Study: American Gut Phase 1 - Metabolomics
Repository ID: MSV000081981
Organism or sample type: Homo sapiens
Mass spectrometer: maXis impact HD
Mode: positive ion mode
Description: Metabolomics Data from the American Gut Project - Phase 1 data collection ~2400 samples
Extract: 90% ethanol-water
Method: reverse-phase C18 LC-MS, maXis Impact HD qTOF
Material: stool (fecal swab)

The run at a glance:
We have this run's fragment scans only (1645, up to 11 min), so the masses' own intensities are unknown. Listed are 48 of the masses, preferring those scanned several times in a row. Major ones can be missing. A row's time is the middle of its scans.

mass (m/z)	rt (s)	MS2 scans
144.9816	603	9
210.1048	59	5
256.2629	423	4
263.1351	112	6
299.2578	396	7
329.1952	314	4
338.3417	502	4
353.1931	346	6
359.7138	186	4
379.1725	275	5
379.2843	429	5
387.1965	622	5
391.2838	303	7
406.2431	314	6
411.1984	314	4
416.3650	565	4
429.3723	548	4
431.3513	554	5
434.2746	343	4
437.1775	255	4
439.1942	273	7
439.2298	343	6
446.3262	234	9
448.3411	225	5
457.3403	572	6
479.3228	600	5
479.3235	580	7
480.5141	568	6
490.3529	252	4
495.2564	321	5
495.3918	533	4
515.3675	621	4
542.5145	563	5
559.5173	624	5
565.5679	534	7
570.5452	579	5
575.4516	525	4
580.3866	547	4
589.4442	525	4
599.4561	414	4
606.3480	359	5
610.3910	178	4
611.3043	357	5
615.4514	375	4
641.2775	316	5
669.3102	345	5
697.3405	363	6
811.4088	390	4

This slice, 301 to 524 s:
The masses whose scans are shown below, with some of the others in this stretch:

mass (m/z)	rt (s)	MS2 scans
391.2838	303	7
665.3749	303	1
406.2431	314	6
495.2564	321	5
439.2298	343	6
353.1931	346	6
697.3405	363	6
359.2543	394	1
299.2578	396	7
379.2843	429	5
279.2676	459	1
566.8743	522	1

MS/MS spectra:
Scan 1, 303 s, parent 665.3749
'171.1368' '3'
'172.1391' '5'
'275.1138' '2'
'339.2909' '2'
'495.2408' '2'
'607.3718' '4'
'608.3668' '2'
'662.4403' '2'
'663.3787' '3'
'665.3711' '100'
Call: Best ion formula, uncertain: C30H58NaO14+. Another ion of the same compound would help confirm this.

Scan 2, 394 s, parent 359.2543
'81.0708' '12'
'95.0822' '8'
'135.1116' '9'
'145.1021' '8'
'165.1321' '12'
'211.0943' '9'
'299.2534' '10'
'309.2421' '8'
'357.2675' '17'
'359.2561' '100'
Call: Best ion formula, uncertain: C21H36NaO3+. Another ion of the same compound would help confirm this.

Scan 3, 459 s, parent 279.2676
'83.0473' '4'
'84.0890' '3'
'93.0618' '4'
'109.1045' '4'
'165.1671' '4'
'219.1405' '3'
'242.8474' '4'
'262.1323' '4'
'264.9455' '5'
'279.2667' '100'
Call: Composition C19H35O+; not identified further. A better scan would help confirm this.

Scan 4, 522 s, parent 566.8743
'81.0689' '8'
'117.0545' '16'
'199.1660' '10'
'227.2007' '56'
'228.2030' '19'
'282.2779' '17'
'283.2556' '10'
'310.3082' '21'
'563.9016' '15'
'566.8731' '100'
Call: Low-mass fragments fit 117.0545 C5H9O3+, 81.0689 C6H9+. Formula: undetermined. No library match.

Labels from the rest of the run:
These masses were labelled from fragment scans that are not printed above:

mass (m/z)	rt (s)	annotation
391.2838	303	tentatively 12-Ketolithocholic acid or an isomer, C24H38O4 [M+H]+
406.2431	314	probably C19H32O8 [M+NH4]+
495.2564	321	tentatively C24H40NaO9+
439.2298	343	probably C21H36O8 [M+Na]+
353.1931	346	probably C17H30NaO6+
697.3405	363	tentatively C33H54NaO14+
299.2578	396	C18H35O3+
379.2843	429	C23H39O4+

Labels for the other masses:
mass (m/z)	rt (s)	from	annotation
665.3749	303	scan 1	tentatively C30H58NaO14+
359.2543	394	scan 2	tentatively C21H36NaO3+
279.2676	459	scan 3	probably C19H35O+
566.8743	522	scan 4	unknown